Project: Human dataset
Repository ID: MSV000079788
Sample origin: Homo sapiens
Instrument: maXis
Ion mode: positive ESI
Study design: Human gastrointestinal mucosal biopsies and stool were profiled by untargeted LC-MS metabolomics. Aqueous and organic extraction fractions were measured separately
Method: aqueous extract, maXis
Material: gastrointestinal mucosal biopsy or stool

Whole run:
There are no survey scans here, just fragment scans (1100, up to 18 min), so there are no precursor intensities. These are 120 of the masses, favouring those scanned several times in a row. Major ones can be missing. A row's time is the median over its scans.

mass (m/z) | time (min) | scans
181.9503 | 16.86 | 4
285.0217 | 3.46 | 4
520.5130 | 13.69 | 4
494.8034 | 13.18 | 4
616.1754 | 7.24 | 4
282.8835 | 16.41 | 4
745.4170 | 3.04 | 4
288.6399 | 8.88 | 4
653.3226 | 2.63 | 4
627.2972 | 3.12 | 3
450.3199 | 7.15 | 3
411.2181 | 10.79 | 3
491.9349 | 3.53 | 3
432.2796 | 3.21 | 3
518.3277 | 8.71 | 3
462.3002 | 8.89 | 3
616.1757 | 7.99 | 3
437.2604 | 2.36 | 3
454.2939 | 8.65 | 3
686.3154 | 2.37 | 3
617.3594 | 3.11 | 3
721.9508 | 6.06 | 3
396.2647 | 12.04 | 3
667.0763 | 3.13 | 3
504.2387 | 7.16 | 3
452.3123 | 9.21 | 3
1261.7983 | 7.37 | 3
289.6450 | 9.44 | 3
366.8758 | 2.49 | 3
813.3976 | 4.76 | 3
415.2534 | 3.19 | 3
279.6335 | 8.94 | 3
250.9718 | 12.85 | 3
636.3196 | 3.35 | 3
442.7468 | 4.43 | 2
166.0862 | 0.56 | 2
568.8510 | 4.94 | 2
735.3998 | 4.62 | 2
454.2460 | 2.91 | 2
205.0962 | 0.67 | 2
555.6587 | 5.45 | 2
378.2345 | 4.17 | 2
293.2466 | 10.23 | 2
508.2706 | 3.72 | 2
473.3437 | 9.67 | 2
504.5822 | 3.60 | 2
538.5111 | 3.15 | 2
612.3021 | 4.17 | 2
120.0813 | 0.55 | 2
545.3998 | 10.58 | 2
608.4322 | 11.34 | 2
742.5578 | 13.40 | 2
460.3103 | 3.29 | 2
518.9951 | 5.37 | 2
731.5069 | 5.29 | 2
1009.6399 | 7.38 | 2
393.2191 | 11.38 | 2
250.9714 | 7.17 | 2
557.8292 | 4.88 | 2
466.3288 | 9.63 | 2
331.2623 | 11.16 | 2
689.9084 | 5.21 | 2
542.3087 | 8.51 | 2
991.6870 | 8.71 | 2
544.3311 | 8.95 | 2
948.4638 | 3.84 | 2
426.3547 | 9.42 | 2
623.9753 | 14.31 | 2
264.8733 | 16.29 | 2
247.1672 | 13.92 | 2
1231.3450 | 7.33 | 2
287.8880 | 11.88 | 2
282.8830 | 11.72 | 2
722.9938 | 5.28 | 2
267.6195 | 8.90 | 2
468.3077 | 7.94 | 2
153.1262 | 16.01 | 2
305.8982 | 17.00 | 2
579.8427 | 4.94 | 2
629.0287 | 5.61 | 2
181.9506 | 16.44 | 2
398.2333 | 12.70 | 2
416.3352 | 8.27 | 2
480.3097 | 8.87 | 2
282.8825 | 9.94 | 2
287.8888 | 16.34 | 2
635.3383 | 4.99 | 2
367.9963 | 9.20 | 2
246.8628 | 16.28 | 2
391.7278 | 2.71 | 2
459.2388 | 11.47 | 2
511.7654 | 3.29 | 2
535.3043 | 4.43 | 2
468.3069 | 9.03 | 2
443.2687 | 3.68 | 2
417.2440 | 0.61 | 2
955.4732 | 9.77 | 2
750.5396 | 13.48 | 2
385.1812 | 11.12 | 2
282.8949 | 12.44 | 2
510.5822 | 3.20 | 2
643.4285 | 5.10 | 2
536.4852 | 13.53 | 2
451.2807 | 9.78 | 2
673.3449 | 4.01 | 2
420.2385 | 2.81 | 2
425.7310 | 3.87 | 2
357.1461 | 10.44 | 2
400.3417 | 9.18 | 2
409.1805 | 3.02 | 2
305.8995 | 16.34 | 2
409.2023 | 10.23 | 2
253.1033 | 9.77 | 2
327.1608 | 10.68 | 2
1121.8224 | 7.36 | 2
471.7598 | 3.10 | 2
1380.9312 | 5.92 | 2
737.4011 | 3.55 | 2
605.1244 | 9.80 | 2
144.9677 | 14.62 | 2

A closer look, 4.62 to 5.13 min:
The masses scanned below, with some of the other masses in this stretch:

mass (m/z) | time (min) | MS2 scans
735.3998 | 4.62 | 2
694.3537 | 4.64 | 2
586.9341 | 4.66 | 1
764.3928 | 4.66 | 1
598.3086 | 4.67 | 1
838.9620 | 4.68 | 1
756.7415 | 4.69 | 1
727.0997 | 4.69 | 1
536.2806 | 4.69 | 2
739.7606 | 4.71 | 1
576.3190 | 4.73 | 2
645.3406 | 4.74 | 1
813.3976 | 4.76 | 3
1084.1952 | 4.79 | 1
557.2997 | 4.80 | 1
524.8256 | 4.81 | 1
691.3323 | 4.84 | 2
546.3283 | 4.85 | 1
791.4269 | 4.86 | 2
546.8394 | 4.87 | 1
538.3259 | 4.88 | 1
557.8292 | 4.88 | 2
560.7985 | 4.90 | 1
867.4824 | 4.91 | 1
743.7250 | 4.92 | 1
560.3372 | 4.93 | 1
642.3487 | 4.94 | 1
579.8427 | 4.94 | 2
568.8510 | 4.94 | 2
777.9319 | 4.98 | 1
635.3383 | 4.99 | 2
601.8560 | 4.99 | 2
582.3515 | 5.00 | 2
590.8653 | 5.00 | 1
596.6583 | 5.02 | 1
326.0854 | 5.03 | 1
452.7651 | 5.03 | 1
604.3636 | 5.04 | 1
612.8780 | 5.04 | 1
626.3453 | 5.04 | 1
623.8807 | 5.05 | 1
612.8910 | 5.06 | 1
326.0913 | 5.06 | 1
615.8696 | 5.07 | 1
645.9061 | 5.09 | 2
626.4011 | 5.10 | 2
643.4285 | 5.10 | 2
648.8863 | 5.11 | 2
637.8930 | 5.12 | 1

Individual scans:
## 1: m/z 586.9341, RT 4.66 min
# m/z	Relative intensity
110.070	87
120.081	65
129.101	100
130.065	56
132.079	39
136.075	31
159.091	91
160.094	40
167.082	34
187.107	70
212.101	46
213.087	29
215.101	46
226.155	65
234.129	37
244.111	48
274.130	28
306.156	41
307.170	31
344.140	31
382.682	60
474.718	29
Fragments with one fitting formula: 159.091 C10H11N2+, 132.079 C9H10N+, 130.065 C9H8N+, 120.081 C8H10N+, 110.070 C5H8N3+. Often a marker: 159.091 (tryptophan immonium), 130.065 (indole methylene), 120.081 (phenylalanine immonium); isomers are possible.

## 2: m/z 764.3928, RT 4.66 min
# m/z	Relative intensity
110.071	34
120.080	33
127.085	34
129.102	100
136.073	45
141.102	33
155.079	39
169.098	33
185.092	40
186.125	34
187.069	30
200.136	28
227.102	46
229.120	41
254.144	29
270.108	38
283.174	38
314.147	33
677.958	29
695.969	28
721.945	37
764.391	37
Fragments with one fitting formula: 141.102 C7H13N2O+, 120.080 C8H10N+, 110.071 C5H8N3+. Often a marker: 120.080 (phenylalanine immonium), 110.071 (histidine immonium); isomers are possible.

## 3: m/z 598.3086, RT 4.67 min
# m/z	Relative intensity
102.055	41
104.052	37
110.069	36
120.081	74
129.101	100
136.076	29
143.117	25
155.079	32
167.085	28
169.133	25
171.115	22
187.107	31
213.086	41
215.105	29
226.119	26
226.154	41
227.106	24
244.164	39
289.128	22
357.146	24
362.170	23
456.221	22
Fragments with one fitting formula: 120.081 C8H10N+, 102.055 C4H8NO2+. Often a marker: 120.081 (phenylalanine immonium); isomers are possible.

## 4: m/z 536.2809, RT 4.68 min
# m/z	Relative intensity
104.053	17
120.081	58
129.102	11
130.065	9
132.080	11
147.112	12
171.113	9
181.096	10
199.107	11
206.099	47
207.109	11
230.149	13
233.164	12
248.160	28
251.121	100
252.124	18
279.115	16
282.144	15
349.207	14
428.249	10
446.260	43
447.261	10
Fragments with one fitting formula: 132.080 C9H10N+, 130.065 C9H8N+, 120.081 C8H10N+. Often a marker: 120.081 (phenylalanine immonium); isomers are possible.

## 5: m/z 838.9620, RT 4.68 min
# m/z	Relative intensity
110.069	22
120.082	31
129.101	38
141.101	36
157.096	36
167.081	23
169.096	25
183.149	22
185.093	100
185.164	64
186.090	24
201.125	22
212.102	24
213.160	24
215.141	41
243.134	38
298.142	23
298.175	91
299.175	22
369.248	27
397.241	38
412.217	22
No annotation.

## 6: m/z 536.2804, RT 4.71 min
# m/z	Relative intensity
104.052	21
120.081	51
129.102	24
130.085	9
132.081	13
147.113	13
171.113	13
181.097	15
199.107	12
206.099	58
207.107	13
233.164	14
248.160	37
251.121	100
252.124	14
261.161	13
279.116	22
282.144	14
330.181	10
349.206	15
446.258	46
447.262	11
Fragments with one fitting formula: 120.081 C8H10N+. Often a marker: 120.081 (phenylalanine immonium); isomers are possible.

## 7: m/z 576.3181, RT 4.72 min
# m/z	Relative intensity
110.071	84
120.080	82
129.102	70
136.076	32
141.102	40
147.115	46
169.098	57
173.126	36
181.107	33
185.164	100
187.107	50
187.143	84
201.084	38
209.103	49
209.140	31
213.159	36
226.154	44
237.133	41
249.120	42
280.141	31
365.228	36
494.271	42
Fragments with one fitting formula: 136.076 C8H10NO+, 120.080 C8H10N+. Often a marker: 136.076 (tyrosine immonium), 120.080 (phenylalanine immonium); isomers are possible.

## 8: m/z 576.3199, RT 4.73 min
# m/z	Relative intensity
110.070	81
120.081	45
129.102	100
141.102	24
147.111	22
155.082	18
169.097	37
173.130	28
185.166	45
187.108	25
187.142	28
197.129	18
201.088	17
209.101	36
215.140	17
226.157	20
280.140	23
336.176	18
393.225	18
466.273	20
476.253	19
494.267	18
Fragments with one fitting formula: 141.102 C7H13N2O+, 120.081 C8H10N+, 110.070 C5H8N3+. Often a marker: 120.081 (phenylalanine immonium), 110.070 (histidine immonium); isomers are possible.

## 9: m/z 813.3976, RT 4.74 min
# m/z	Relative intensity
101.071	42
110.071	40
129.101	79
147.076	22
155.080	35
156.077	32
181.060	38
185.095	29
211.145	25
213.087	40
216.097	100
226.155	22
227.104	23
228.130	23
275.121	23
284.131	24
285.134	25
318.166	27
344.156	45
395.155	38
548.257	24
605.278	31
Fragments with one fitting formula: 147.076 C5H11N2O3+, 101.071 C4H9N2O+.

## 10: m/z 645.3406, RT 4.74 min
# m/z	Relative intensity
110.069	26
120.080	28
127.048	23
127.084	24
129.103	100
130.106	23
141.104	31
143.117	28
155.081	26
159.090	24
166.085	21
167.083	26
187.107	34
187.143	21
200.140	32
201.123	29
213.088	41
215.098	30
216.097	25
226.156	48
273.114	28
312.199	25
Fragments with one fitting formula: 159.090 C10H11N2+, 120.080 C8H10N+. Often a marker: 159.090 (tryptophan immonium), 120.080 (phenylalanine immonium); isomers are possible.

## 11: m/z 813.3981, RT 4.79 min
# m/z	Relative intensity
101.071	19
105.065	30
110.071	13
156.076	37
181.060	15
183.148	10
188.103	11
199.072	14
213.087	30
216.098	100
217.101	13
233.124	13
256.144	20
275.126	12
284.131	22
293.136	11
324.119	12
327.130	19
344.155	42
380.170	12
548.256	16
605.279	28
Fragments with one fitting formula: 156.076 C6H10N3O2+, 105.065 C3H9N2O2+, 101.071 C4H9N2O+.

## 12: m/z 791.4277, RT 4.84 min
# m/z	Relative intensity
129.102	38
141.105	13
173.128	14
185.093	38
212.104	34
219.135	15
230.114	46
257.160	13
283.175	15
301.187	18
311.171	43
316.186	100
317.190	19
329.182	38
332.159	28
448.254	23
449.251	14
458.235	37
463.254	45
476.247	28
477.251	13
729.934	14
Tentative composition C37H59N8O11+. (p = 0.56).
Chance of each structure:
  CCC(C)C(NC(=O)C1CCCN1C(=O)C(Cc1ccccc1)NC(=O)C(CC(N)=O)NC(=O)C(CC(C)C)NC(=O)C(N)C(C)O)C(=O)NC(CO)C(=O)O as [M+H]+ (15%)
  CC(C)C(NC(=O)C(N)C(C)O)C(=O)NC(C(=O)NC(Cc1ccc(O)cc1)C(=O)NC(CCCCN)C(=O)NC(Cc1ccc(O)cc1)C(=O)O)C(C)O as [M+NH4]+ (4%)
  none of these (81%)
Annotated peaks:
  173.128 = C8H17N2O2+
  185.093 = C11H11N3+•
  212.104 = C11H16O4+•
  219.135 = C10H15N6+
  257.160 = C11H21N4O3+

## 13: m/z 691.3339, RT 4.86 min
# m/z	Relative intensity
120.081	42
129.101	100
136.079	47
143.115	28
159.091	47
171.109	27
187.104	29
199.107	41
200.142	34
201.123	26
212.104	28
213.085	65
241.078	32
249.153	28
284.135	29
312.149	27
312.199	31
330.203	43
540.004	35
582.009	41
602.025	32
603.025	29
Formula only (level 4): C39H43FN8OS, [M+H]+.
Annotated peaks:
  136.079 = C5H14NOS+
  200.142 = C14H18N+
  212.104 = C7H11FN7+
  213.085 = C10H14FN2S+
  249.153 = C10H22FN4S+
  284.135 = C14H21FN2OS+•
  312.199 = C20H25FN2+•
  330.203 = C16H24N7O+

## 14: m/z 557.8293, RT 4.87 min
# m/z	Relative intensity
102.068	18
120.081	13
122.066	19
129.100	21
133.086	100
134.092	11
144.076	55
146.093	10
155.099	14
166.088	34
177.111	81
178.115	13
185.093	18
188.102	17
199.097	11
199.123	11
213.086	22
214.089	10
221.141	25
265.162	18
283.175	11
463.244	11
Fragments with one fitting formula: 133.086 C6H13O3+, 120.081 C8H10N+. Often a marker: 133.086 (polyethylene glycol unit); isomers are possible.

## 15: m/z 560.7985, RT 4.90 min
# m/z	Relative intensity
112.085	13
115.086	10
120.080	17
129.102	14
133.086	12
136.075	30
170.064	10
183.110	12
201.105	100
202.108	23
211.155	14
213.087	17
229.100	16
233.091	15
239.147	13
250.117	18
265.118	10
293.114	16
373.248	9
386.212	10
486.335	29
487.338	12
Fragments with one fitting formula: 133.086 C6H13O3+, 120.080 C8H10N+, 115.086 C5H11N2O+. Often a marker: 120.080 (phenylalanine immonium); isomers are possible.

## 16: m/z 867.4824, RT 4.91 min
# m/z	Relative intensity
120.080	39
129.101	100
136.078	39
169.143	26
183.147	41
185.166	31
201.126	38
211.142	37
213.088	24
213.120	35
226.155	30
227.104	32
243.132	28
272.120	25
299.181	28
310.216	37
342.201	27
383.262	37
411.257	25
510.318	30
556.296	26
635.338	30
Fragments with one fitting formula: 169.143 C8H17N4+, 120.080 C8H10N+. Often a marker: 120.080 (phenylalanine immonium); isomers are possible.

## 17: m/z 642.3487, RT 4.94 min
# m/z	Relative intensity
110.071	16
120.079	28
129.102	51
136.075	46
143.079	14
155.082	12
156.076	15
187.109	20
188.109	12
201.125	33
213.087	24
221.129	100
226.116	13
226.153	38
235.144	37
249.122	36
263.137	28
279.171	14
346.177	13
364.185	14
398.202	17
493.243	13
Tentative composition C33H48N5O8+. (p = 0.52).
Annotated peaks:
  110.071 = C5H8N3+
  136.075 = C8H10NO+
  155.082 = C7H11N2O2+
  156.076 = C6H10N3O2+
  187.109 = C11H13N3+•
  201.125 = C12H15N3+•
  213.087 = C9H13N2O4+
  221.129 = C12H17N2O2+
  226.116 = C10H16N3O3+
  226.153 = C11H20N3O2+
  235.144 = C13H19N2O2+
  249.122 = C13H17N2O3+
  279.171 = C18H21N3+•
  364.185 = C18H26N3O5+
  398.202 = C17H28N5O6+
  493.243 = C27H33N4O5+

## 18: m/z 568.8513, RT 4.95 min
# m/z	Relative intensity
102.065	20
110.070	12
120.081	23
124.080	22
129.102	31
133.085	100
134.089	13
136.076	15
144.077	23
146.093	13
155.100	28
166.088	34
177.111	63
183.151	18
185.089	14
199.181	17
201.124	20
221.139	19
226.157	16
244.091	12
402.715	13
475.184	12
Fragments with one fitting formula: 120.081 C8H10N+, 110.070 C5H8N3+, 102.065 C3H8N3O+. Often a marker: 120.081 (phenylalanine immonium); isomers are possible.

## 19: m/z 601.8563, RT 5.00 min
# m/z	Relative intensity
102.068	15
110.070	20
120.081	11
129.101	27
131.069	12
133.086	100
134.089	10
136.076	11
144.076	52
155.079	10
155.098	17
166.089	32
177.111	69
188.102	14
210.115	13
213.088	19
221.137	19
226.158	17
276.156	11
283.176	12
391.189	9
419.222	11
Fragments with one fitting formula: 144.076 C5H10N3O2+, 133.086 C6H13O3+, 120.081 C8H10N+, 110.070 C5H8N3+. Often a marker: 133.086 (polyethylene glycol unit), 110.070 (histidine immonium); isomers are possible.

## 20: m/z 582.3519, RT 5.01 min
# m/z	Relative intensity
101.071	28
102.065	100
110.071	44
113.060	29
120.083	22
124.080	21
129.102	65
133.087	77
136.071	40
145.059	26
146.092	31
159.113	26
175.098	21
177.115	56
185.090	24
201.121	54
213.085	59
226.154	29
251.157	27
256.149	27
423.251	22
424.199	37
Fragments with one fitting formula: 146.092 C5H12N3O2+, 145.059 C5H9N2O3+, 113.060 C6H9O2+, 102.065 C3H8N3O+, 101.071 C4H9N2O+.

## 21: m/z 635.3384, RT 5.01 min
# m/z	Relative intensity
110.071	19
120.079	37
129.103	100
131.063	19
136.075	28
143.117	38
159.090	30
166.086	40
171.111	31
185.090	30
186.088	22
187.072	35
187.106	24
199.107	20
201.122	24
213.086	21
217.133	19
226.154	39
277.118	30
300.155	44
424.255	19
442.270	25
Ion C30H47N6O9+, likely [M+H]+ of C30H46N6O9; structure open. A better scan would help confirm this. (p = 0.92).
Annotated peaks:
  110.071 = C5H8N3+
  120.079 = C8H10N+
  136.075 = C8H10NO+
  143.117 = C7H15N2O+
  166.086 = C9H12NO2+
  185.090 = C8H13N2O3+
  187.072 = C8H7N6+
  187.106 = C8H15N2O3+
  199.107 = C9H15N2O3+
  201.122 = C9H17N2O3+
  213.086 = C9H13N2O4+
  217.133 = C13H17N2O+
  226.154 = C11H20N3O2+
  300.155 = C13H22N3O5+

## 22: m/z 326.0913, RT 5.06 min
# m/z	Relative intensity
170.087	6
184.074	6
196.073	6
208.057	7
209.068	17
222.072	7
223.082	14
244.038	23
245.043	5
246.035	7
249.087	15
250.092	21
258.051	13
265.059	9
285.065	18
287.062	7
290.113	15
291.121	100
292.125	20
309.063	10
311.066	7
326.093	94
Tentative composition C15H13ClN7+. (p = 0.69).
Annotated peaks:
  209.068 = C11H7N5+•
  244.038 = C11H7ClN5+
  249.087 = C13H9N6+
  285.065 = C13H10ClN6+
  290.113 = C15H12N7+
  291.121 = C15H13N7+•
  309.063 = C15H10ClN6+
  326.093 = C15H13ClN7+ (precursor)

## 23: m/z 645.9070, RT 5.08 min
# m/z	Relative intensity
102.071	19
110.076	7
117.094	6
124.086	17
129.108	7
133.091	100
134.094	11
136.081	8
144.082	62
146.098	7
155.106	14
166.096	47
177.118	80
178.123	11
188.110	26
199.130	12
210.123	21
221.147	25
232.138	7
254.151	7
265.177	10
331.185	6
Fragments with one fitting formula: 166.096 C8H12N3O+, 124.086 C6H10N3+.

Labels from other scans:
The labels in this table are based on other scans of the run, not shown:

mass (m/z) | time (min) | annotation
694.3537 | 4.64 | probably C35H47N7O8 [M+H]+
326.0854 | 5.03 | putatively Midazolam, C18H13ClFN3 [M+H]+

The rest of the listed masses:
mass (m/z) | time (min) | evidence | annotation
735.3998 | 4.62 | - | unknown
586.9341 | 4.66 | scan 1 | unknown
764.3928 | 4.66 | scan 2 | unknown
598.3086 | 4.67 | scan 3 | unknown
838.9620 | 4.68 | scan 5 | unknown
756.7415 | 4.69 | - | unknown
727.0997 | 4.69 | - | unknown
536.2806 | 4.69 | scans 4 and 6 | unknown
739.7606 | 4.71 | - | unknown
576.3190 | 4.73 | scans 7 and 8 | unknown
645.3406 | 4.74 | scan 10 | unknown
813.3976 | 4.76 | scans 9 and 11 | unknown
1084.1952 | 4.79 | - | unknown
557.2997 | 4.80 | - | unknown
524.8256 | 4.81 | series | probably a PEG-type polymer or detergent, in a series with steps of C2H4O
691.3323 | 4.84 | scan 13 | probably C39H43FN8OS [M+H]+
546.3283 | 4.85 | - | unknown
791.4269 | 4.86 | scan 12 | tentatively C37H59N8O11+
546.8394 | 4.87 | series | probably a PEG-type polymer or detergent, in a series with steps of C2H4O
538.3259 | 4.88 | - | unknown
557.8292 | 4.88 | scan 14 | unknown
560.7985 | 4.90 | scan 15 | unknown
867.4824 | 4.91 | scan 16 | unknown
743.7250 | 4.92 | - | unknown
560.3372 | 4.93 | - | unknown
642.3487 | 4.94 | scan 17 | tentatively C33H48N5O8+
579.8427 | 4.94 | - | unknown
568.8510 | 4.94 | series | probably a PEG-type polymer or detergent, in a series with steps of C2H4O
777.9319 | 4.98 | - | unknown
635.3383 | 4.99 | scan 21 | probably C30H46N6O9 [M+H]+
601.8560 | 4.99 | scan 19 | unknown
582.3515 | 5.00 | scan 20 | unknown
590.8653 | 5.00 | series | probably a PEG-type polymer or detergent, in a series with steps of C2H4O
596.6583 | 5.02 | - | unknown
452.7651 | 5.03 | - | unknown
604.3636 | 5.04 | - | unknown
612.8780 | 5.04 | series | probably a PEG-type polymer or detergent, in a series with steps of C2H4O
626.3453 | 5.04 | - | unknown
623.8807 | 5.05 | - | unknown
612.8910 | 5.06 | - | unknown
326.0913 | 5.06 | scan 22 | tentatively C15H13ClN7+
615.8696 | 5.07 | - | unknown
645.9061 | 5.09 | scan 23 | unknown
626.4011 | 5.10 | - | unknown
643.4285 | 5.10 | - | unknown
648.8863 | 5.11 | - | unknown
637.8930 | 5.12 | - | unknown